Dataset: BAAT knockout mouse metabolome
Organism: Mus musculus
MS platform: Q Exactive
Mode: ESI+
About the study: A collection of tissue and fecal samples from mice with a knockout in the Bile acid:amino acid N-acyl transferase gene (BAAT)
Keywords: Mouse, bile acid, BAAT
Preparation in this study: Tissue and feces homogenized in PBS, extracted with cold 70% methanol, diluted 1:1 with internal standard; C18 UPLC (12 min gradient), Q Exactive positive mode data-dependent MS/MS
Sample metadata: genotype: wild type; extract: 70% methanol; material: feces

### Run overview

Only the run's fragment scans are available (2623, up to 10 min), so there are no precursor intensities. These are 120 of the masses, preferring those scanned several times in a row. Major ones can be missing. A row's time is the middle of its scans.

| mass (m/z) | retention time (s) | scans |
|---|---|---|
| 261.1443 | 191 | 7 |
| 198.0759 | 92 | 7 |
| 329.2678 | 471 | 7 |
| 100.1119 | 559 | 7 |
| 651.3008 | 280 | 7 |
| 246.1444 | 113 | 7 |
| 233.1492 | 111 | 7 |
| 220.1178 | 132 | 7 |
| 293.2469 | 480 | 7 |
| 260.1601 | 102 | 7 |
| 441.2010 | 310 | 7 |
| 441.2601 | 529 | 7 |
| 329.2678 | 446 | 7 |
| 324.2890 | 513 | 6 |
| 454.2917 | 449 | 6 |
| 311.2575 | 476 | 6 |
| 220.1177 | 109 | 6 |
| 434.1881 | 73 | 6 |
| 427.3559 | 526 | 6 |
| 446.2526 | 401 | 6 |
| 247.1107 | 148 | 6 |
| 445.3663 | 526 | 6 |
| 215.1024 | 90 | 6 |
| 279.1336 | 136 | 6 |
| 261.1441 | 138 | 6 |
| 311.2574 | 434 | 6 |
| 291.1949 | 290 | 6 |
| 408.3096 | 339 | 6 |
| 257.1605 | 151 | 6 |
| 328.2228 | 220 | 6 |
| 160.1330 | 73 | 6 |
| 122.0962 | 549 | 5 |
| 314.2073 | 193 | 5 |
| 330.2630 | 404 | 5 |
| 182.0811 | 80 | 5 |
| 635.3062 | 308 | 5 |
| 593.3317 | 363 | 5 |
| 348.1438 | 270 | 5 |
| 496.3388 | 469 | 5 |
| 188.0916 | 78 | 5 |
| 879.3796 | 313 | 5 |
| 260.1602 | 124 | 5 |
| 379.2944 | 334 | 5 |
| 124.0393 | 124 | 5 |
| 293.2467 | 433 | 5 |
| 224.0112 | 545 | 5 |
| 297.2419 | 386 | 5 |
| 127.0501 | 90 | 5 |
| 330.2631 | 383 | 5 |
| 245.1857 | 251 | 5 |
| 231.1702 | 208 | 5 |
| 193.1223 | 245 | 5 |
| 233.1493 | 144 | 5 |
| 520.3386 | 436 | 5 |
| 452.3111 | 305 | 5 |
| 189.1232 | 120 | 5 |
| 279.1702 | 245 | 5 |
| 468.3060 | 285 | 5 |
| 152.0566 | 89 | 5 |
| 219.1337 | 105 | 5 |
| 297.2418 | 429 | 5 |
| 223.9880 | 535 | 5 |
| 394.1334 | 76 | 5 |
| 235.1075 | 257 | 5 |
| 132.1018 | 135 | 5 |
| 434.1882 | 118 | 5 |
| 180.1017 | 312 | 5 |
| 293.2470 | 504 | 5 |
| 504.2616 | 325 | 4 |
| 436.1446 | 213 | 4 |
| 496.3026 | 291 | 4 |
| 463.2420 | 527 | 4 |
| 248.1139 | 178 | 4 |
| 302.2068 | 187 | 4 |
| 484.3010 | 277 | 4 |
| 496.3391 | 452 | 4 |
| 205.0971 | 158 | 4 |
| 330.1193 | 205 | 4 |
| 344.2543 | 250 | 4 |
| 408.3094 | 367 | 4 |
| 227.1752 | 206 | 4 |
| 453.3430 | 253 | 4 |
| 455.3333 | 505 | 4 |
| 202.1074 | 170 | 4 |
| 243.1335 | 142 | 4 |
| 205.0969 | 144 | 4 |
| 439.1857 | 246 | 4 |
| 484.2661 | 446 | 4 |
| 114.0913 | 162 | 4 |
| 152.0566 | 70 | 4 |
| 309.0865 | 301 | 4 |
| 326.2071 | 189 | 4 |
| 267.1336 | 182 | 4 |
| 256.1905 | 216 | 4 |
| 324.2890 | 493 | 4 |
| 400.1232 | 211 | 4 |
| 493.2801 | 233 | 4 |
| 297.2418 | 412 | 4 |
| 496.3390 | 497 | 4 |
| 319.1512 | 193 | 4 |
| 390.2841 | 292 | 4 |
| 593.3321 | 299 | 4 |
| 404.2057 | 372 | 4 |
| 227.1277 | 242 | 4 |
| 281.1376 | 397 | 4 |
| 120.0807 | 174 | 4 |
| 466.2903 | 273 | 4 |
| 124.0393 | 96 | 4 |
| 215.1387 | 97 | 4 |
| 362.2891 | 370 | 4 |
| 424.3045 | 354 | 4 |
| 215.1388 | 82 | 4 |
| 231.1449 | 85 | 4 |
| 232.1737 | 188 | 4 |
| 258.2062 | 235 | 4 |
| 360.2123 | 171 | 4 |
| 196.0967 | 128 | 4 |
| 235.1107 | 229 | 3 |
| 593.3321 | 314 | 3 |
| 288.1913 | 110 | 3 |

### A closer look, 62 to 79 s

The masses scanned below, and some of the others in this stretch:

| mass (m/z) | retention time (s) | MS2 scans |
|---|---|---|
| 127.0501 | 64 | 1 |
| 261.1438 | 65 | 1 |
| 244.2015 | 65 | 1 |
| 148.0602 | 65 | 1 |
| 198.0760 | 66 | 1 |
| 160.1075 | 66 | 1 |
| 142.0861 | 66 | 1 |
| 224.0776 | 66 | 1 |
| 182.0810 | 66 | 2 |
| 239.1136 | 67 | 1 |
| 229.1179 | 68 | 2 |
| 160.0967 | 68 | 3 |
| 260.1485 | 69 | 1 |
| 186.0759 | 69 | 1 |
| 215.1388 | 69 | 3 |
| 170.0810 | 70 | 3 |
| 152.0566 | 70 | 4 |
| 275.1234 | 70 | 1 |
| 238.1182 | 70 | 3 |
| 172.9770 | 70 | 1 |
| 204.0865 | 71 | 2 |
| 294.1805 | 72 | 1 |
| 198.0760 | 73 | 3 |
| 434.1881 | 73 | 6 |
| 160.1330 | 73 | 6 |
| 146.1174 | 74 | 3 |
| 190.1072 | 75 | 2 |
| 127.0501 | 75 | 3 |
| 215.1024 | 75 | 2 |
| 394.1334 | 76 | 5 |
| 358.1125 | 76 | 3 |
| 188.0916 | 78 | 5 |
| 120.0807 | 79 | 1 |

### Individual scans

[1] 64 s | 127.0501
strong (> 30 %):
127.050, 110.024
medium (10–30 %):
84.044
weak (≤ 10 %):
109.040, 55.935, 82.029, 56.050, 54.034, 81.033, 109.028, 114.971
Level 2: Thymine | C5H6N2O2 | [M+H]+ | c1(C)cnc(O)nc1O. (Organoheterocyclic compounds / Diazines).
Fragment ions: 54.034: C3H4N+ loss of C2H3NO2; 56.050: C3H6N+ loss of C2HNO2; 82.029: C4H4NO+ loss of CH3NO; 84.044: C4H6NO+ loss of HNCO; 109.040: C5H5N2O+ loss of H2O; 110.024: C5H4NO2+ loss of NH3; 127.050: C5H7N2O2+ (precursor)

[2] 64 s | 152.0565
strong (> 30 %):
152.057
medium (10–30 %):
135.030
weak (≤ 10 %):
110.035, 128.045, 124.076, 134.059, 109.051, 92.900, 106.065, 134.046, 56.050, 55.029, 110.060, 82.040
guanine, C5H5N5O, [M+H]+, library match (level 2). SMILES Nc1nc(=O)c2[nH]cnc2[nH]1. Belongs to Organoheterocyclic compounds > Imidazopyrimidines.
Fragment ions: 109.051: C4H5N4+ loss of HNCO; 110.035: C4H4N3O+ loss of CH2N2; 134.046: C5H4N5+ loss of H2O; 135.030: C5H3N4O+ loss of NH3; 152.057: C5H6N5O+ (precursor)

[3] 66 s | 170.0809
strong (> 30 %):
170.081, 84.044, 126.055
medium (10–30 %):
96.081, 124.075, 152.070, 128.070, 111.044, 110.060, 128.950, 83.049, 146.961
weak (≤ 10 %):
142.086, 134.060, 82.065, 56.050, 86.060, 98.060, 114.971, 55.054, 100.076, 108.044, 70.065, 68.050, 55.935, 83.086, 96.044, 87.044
The ion is C8H12NO3+. Possibly formed in the source.
Fragment ions: 55.054: C4H7+; 56.050: C3H6N+; 68.050: C4H6N+; 70.065: C4H8N+; 82.065: C5H8N+ loss of C3H4O3; 83.049: C5H7O+ loss of C3H5NO2; 83.086: C6H11+ loss of C2HNO3; 84.044: C4H6NO+ loss of C4H6O2; 86.060: C4H8NO+ loss of C4H4O2; 87.044: C4H7O2+ loss of C4H5NO; 96.044: C5H6NO+ loss of C3H6O2; 96.081: C6H10N+ loss of C2H2O3; 98.060: C5H8NO+ loss of C3H4O2; 100.076: C5H10NO+ loss of C3H2O2; 108.044: C6H6NO+ loss of C2H6O2; 110.060: C6H8NO+ loss of C2H4O2; 111.044: C6H7O2+ loss of C2H5NO; 124.075: C7H10NO+ loss of CH2O2; 126.055: C6H8NO2+ loss of C2H4O; 128.070: C6H10NO2+ loss of C2H2O; 134.060: C8H8NO+ loss of 2 H2O; 142.086: C7H12NO2+ loss of CO; 152.070: C8H10NO2+ loss of H2O; 170.081: C8H12NO3+ (precursor)

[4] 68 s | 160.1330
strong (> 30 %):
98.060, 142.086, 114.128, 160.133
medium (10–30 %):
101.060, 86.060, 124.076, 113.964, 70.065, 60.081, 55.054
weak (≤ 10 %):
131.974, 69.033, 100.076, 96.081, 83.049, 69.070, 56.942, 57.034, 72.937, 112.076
The ion is C8H18NO2+. Likely class: Carboxylic acids and derivatives.
Fragment ions: 55.054: C4H7+; 60.081: C3H10N+; 69.033: C4H5O+; 69.070: C5H9+ loss of C3H9NO2; 70.065: C4H8N+ loss of C4H10O2; 83.049: C5H7O+; 86.060: C4H8NO+ loss of C4H10O; 96.081: C6H10N+; 98.060: C5H8NO+; 100.076: C5H10NO+ loss of C3H8O; 101.060: C5H9O2+ loss of C3H9N; 114.128: C7H16N+ loss of CH2O2; 160.133: C8H18NO2+ (precursor)

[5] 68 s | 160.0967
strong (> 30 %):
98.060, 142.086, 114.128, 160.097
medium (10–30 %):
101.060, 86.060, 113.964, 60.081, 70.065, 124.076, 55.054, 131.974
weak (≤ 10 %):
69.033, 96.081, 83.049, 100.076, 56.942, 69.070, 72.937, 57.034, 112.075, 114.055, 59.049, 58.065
Ion C7H14NO3+, likely [M+H]+ of C7H13NO3; structure open.
Fragment ions: 55.054: C4H7+; 60.081: C3H10N+; 69.033: C4H5O+ loss of C3H9NO2; 69.070: C5H9+ loss of C2H5NO3; 70.065: C4H8N+ loss of C3H6O3; 83.049: C5H7O+ loss of C2H7NO2; 86.060: C4H8NO+ loss of C3H6O2; 96.081: C6H10N+ loss of CH2O2 + H2O; 98.060: C5H8NO+ loss of C2H6O2; 100.076: C5H10NO+ loss of C2H4O2; 101.060: C5H9O2+ loss of C2H5NO; 124.076: C7H10NO+ loss of 2 H2O; 142.086: C7H12NO2+ loss of H2O; 160.097: C7H14NO3+ (precursor)
Candidates for C7H13NO3 [M+H]+, with the chance of each: 1-(2,3-dihydroxypropyl)pyrrolidin-2-one, O=C1CCCN1CC(O)CO (in silico), p=12%; none of these, p=88%

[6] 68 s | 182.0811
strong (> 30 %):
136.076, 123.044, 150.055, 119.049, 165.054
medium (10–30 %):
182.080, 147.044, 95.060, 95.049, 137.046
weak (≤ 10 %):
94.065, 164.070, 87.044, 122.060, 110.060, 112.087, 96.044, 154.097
The ion is C9H12NO3+. Likely class: Carboxylic acids and derivatives.
Fragment ions: 87.044: C4H7O2+ loss of C5H5NO; 94.065: C6H8N+ loss of C3H4O3; 95.049: C6H7O+ loss of C3H5NO2; 96.044: C5H6NO+ loss of C4H6O2; 110.060: C6H8NO+ loss of C3H4O2; 119.049: C8H7O+ loss of CH5NO2; 122.060: C7H8NO+ loss of C2H4O2; 123.044: C7H7O2+ loss of C2H5NO; 136.076: C8H10NO+ loss of CH2O2; 147.044: C9H7O2+ loss of H2O + NH3; 150.055: C8H8NO2+ loss of CH4O; 164.070: C9H10NO2+ loss of H2O; 165.054: C9H9O3+ loss of NH3; 182.080: C9H12NO3+ (precursor)

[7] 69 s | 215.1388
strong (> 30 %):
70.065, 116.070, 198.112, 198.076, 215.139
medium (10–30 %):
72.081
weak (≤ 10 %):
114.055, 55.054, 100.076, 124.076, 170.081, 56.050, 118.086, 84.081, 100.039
Ion C10H19N2O3+, likely [M+H]+ of C10H18N2O3; structure open. Likely class: Carboxylic acids and derivatives.
Fragment ions: 55.054: C4H7+; 56.050: C3H6N+; 70.065: C4H8N+; 72.081: C4H10N+; 100.076: C5H10NO+; 114.055: C5H8NO2+; 116.070: C5H10NO2+ loss of C5H9NO; 124.076: C7H10NO+ loss of C3H9NO2; 170.081: C8H12NO3+ loss of C2H7N; 198.112: C10H16NO3+ loss of NH3; 215.139: C10H19N2O3+ (precursor)
Candidates for C10H18N2O3 [M+H]+, with the chance of each: 1-(5-aminopentanoyl)pyrrolidine-2-carboxylic acid, NCCCCC(=O)N1CCCC1C(=O)O (in silico), p=19%; none of these, p=81%

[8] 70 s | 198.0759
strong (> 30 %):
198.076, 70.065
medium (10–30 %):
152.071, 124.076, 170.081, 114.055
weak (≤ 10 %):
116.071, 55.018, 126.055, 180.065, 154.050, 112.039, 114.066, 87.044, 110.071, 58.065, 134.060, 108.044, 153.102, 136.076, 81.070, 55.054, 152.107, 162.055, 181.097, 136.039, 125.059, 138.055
The ion is C9H12NO4+.
Fragment ions: 55.018: C3H3O+; 55.054: C4H7+; 58.065: C3H8N+; 70.065: C4H8N+; 81.070: C6H9+; 87.044: C4H7O2+; 108.044: C6H6NO+ loss of C3H6O3; 112.039: C5H6NO2+ loss of C4H6O2; 114.055: C5H8NO2+ loss of C4H4O2; 116.071: C5H10NO2+ loss of C4H2O2; 124.076: C7H10NO+ loss of C2H2O3; 126.055: C6H8NO2+ loss of C3H4O2; 134.060: C8H8NO+ loss of CH2O2 + H2O; 136.039: C7H6NO2+ loss of C2H6O2; 136.076: C8H10NO+ loss of CH2O3; 152.071: C8H10NO2+ loss of CH2O2; 154.050: C7H8NO3+ loss of C2H4O; 162.055: C9H8NO2+ loss of 2 H2O; 170.081: C8H12NO3+ loss of CO; 180.065: C9H10NO3+ loss of H2O; 198.076: C9H12NO4+ (precursor)

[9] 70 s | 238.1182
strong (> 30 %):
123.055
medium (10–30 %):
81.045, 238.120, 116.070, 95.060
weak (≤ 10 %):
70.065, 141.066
Ion C11H16N3O3+, likely [M+H]+ of C11H15N3O3; structure open. Likely class: Carboxylic acids and derivatives.
Fragment ions: 70.065: C4H8N+; 81.045: C4H5N2+; 95.060: C5H7N2+; 116.070: C5H10NO2+; 123.055: C6H7N2O+; 141.066: C6H9N2O2+ loss of C5H7NO; 238.120: C11H16N3O3+ (precursor)
Candidates for C11H15N3O3 [M+H]+, with the chance of each: O=C(O)C1CCCN1C(=O)CCc1c[nH]cn1 (in silico), p=21%; none of these, p=79%

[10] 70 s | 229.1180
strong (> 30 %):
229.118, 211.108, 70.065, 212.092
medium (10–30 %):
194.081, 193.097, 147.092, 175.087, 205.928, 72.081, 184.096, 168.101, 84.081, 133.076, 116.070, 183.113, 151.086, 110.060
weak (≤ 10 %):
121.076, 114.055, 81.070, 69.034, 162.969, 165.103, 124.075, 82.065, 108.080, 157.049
Ion C10H17N2O4+, likely [M+H]+ of C10H16N2O4; structure open.
Fragment ions: 69.034: C4H5O+; 70.065: C4H8N+; 72.081: C4H10N+; 81.070: C6H9+; 82.065: C5H8N+; 84.081: C5H10N+; 108.080: C7H10N+; 110.060: C6H8NO+; 114.055: C5H8NO2+; 116.070: C5H10NO2+; 121.076: C7H9N2+; 124.075: C7H10NO+; 133.076: C8H9N2+; 147.092: C9H11N2+; 151.086: C8H11N2O+ loss of C2H6O3; 157.049: C7H9O4+ loss of C3H8N2; 165.103: C9H13N2O+ loss of CH2O2 + H2O; 168.101: C9H14NO2+ loss of CH3NO2; 175.087: C10H11N2O+ loss of 3 H2O; 183.113: C9H15N2O2+ loss of CH2O2; 184.096: C9H14NO3+ loss of CH3NO; 193.097: C10H13N2O2+ loss of 2 H2O; 194.081: C10H12NO3+ loss of H2O + NH3; 211.108: C10H15N2O3+ loss of H2O; 212.092: C10H14NO4+ loss of NH3; 229.118: C10H17N2O4+ (precursor)
Candidates for C10H16N2O4 [M+H]+, with the chance of each: O=C(O)CCC1=NCC(CCC(=O)O)NC1 (in silico), p=10%; 4-(4-carboxybutan-2-ylidenehydrazinylidene)pentanoic acid, CC(CCC(=O)O)=NN=C(C)CCC(=O)O, p=3%; none of these, p=87%

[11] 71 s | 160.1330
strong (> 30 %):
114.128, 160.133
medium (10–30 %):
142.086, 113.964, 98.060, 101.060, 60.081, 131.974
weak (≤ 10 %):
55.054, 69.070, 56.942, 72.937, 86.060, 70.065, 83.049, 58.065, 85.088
The ion is C8H18NO2+. Likely class: Carboxylic acids and derivatives.
Fragment ions: 55.054: C4H7+; 60.081: C3H10N+; 69.070: C5H9+ loss of C3H9NO2; 86.060: C4H8NO+ loss of C4H10O; 98.060: C5H8NO+; 101.060: C5H9O2+ loss of C3H9N; 114.128: C7H16N+ loss of CH2O2; 160.133: C8H18NO2+ (precursor)

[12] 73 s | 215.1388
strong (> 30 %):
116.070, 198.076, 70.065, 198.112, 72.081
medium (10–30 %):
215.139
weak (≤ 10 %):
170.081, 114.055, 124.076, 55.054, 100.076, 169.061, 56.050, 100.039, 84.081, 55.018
Ion C10H19N2O3+, likely [M+H]+ of C10H18N2O3; structure open. Likely class: Carboxylic acids and derivatives.
Fragment ions: 55.054: C4H7+; 56.050: C3H6N+; 70.065: C4H8N+; 72.081: C4H10N+; 100.039: C4H6NO2+; 100.076: C5H10NO+; 114.055: C5H8NO2+; 116.070: C5H10NO2+ loss of C5H9NO; 124.076: C7H10NO+ loss of C3H9NO2; 170.081: C8H12NO3+ loss of C2H7N; 198.112: C10H16NO3+ loss of NH3; 215.139: C10H19N2O3+ (precursor)
Candidates for C10H18N2O3 [M+H]+, with the chance of each: 1-(5-aminopentanoyl)pyrrolidine-2-carboxylic acid, NCCCCC(=O)N1CCCC1C(=O)O (in silico), p=19%; none of these, p=81%

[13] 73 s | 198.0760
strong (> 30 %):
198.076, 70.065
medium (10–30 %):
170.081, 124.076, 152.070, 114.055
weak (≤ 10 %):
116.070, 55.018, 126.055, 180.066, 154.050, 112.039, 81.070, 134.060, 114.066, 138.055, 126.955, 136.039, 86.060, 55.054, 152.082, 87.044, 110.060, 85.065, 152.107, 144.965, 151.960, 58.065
The ion is C9H12NO4+.
Fragment ions: 55.018: C3H3O+; 55.054: C4H7+; 70.065: C4H8N+; 81.070: C6H9+; 86.060: C4H8NO+; 87.044: C4H7O2+; 110.060: C6H8NO+ loss of C3H4O3; 112.039: C5H6NO2+ loss of C4H6O2; 114.055: C5H8NO2+ loss of C4H4O2; 116.070: C5H10NO2+ loss of C4H2O2; 124.076: C7H10NO+ loss of C2H2O3; 126.055: C6H8NO2+ loss of C3H4O2; 134.060: C8H8NO+ loss of CH2O2 + H2O; 136.039: C7H6NO2+ loss of C2H6O2; 138.055: C7H8NO2+ loss of C2H4O2; 152.070: C8H10NO2+ loss of CH2O2; 154.050: C7H8NO3+ loss of C2H4O; 170.081: C8H12NO3+ loss of CO; 180.066: C9H10NO3+ loss of H2O; 198.076: C9H12NO4+ (precursor)

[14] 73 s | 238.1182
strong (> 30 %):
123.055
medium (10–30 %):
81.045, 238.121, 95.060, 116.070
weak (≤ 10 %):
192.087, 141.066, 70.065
Ion C11H16N3O3+, likely [M+H]+ of C11H15N3O3; structure open. Likely class: Carboxylic acids and derivatives.
Fragment ions: 70.065: C4H8N+; 81.045: C4H5N2+; 95.060: C5H7N2+; 116.070: C5H10NO2+; 123.055: C6H7N2O+; 141.066: C6H9N2O2+ loss of C5H7NO; 238.121: C11H16N3O3+ (precursor)
Candidates for C11H15N3O3 [M+H]+, with the chance of each: O=C(O)C1CCCN1C(=O)CCc1c[nH]cn1 (in silico), p=21%; none of these, p=79%

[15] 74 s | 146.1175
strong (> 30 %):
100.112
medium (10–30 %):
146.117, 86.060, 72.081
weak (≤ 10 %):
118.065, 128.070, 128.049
The ion is C7H16NO2+. Likely class: Carboxylic acids and derivatives.
Fragment ions: 72.081: C4H10N+ loss of C3H6O2; 86.060: C4H8NO+ loss of C3H8O; 100.112: C6H14N+ loss of CH2O2; 146.117: C7H16NO2+ (precursor)

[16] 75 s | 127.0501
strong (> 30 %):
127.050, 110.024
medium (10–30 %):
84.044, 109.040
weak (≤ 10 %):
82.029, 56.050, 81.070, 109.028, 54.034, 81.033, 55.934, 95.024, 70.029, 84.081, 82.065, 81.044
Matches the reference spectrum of Thymine. Formula C5H6N2O2, ion [M+H]+, structure Cc1cnc(O)nc1O. (Diazines).
Fragment ions: 54.034: C3H4N+ loss of C2H3NO2; 56.050: C3H6N+ loss of C2HNO2; 81.044: C4H5N2+ loss of CH2O2; 82.029: C4H4NO+ loss of CH3NO; 84.044: C4H6NO+ loss of HNCO; 109.040: C5H5N2O+ loss of H2O; 110.024: C5H4NO2+ loss of NH3; 127.050: C5H7N2O2+ (precursor)

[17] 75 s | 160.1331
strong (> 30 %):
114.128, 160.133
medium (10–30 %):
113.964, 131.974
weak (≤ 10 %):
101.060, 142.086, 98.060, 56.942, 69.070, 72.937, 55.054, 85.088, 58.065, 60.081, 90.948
The ion is C8H18NO2+. Likely class: Carboxylic acids and derivatives.
Fragment ions: 69.070: C5H9+ loss of C3H9NO2; 98.060: C5H8NO+; 101.060: C5H9O2+ loss of C3H9N; 114.128: C7H16N+ loss of CH2O2; 160.133: C8H18NO2+ (precursor)

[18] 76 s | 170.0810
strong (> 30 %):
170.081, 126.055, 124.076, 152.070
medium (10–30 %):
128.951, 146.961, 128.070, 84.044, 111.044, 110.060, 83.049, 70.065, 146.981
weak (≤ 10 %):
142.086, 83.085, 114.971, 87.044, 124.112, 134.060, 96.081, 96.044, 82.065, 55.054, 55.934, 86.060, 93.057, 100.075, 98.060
The ion is C8H12NO3+. Possibly formed in the source.
Fragment ions: 55.054: C4H7+; 70.065: C4H8N+; 82.065: C5H8N+ loss of C3H4O3; 83.049: C5H7O+ loss of C3H5NO2; 83.085: C6H11+ loss of C2HNO3; 84.044: C4H6NO+ loss of C4H6O2; 86.060: C4H8NO+ loss of C4H4O2; 87.044: C4H7O2+ loss of C4H5NO; 93.057: C6H7N+•; 96.044: C5H6NO+ loss of C3H6O2; 96.081: C6H10N+ loss of C2H2O3; 98.060: C5H8NO+ loss of C3H4O2; 100.075: C5H10NO+ loss of C3H2O2; 110.060: C6H8NO+ loss of C2H4O2; 111.044: C6H7O2+ loss of C2H5NO; 124.076: C7H10NO+ loss of CH2O2; 126.055: C6H8NO2+ loss of C2H4O; 128.070: C6H10NO2+ loss of C2H2O; 134.060: C8H8NO+ loss of 2 H2O; 142.086: C7H12NO2+ loss of CO; 152.070: C8H10NO2+ loss of H2O; 170.081: C8H12NO3+ (precursor)

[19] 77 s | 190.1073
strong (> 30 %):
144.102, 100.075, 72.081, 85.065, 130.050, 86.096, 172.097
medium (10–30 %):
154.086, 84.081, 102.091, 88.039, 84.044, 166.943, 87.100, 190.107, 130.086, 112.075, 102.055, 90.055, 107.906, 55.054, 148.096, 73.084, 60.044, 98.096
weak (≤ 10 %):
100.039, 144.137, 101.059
The ion is C8H16NO4+. Likely class: Carboxylic acids and derivatives.
Fragment ions: 55.054: C4H7+; 60.044: C2H6NO+; 72.081: C4H10N+; 84.044: C4H6NO+; 84.081: C5H10N+; 85.065: C5H9O+; 86.096: C5H12N+; 88.039: C3H6NO2+; 90.055: C3H8NO2+; 98.096: C6H12N+ loss of C2H4O4; 100.039: C4H6NO2+ loss of C4H10O2; 100.075: C5H10NO+ loss of C3H6O3; 101.059: C5H9O2+ loss of C3H7NO2; 102.055: C4H8NO2+ loss of C4H8O2; 102.091: C5H12NO+ loss of C3H4O3; 112.075: C6H10NO+ loss of C2H6O3; 130.050: C5H8NO3+ loss of C3H8O; 130.086: C6H12NO2+ loss of C2H4O2; 144.102: C7H14NO2+ loss of CH2O2; 148.096: C6H14NO3+ loss of C2H2O; 154.086: C8H12NO2+ loss of 2 H2O; 172.097: C8H14NO3+ loss of H2O; 190.107: C8H16NO4+ (precursor)

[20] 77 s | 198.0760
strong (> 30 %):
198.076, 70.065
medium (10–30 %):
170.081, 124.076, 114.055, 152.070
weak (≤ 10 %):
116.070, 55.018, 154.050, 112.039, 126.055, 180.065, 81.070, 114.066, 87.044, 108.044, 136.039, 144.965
The ion is C9H12NO4+. Likely class: Carboxylic acids and derivatives.
Fragment ions: 55.018: C3H3O+; 70.065: C4H8N+; 81.070: C6H9+; 87.044: C4H7O2+; 108.044: C6H6NO+ loss of C3H6O3; 112.039: C5H6NO2+ loss of C4H6O2; 114.055: C5H8NO2+ loss of C4H4O2; 116.070: C5H10NO2+ loss of C4H2O2; 124.076: C7H10NO+ loss of C2H2O3; 126.055: C6H8NO2+ loss of C3H4O2; 152.070: C8H10NO2+ loss of CH2O2; 154.050: C7H8NO3+ loss of C2H4O; 170.081: C8H12NO3+ loss of CO; 180.065: C9H10NO3+ loss of H2O; 198.076: C9H12NO4+ (precursor)

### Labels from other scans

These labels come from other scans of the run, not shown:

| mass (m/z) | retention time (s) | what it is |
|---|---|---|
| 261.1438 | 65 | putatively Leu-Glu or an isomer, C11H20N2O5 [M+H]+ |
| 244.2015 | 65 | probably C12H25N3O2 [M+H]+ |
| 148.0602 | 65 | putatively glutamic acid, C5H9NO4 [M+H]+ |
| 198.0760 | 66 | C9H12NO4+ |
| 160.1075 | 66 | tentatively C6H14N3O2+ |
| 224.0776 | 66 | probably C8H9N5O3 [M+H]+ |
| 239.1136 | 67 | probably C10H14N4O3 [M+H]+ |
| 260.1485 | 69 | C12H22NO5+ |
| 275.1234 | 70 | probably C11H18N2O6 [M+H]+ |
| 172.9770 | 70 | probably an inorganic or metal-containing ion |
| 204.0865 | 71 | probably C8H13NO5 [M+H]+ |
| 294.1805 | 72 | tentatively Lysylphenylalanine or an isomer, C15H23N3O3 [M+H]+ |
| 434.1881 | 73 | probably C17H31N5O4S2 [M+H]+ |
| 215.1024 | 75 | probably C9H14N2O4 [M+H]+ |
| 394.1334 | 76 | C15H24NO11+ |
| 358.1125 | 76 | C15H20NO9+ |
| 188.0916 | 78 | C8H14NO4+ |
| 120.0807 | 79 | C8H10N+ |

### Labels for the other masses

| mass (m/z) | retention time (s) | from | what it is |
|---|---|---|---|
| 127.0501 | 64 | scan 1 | putatively Thymine, C5H6N2O2 [M+H]+ |
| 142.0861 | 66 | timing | probably [M+H-H2O]+ of the molecule that gives 160.0967 (C7H13NO3) |
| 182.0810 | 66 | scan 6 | C9H12NO3+ |
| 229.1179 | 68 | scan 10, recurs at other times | probably C10H16N2O4 [M+H]+ (perhaps background, or a peak's tail) |
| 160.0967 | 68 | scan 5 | probably C7H13NO3 [M+H]+ |
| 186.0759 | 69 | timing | probably [M+H-H2O]+ of the molecule that gives 204.0865 (C8H13NO5) |
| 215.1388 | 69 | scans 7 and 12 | probably C10H18N2O3 [M+H]+ |
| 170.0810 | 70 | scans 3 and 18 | C8H12NO3+ |
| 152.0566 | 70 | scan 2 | putatively guanine, C5H5N5O [M+H]+ |
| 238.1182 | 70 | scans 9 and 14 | probably C11H15N3O3 [M+H]+ |
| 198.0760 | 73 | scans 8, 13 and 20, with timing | probably [M+H-NH3]+ of the molecule that gives 215.1024 (C9H14N2O4) |
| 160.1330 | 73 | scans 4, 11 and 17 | C8H18NO2+ |
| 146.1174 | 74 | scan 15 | C7H16NO2+ |
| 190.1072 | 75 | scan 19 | C8H16NO4+ |
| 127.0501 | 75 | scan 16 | putatively Thymine, C5H6N2O2 [M+H]+ |

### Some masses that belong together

- At 68 s, 2 masses probably come from one molecule, C7H13NO3: 160.0967 [M+H]+ and 142.0861 [M+H-H2O]+.
- At 71 s, 2 masses probably come from one molecule, C8H13NO5: 204.0865 [M+H]+ and 186.0759 [M+H-H2O]+.
- At 75 s, 2 masses probably come from one molecule, C9H14N2O4: 215.1024 [M+H]+ and 198.0760 [M+H-NH3]+.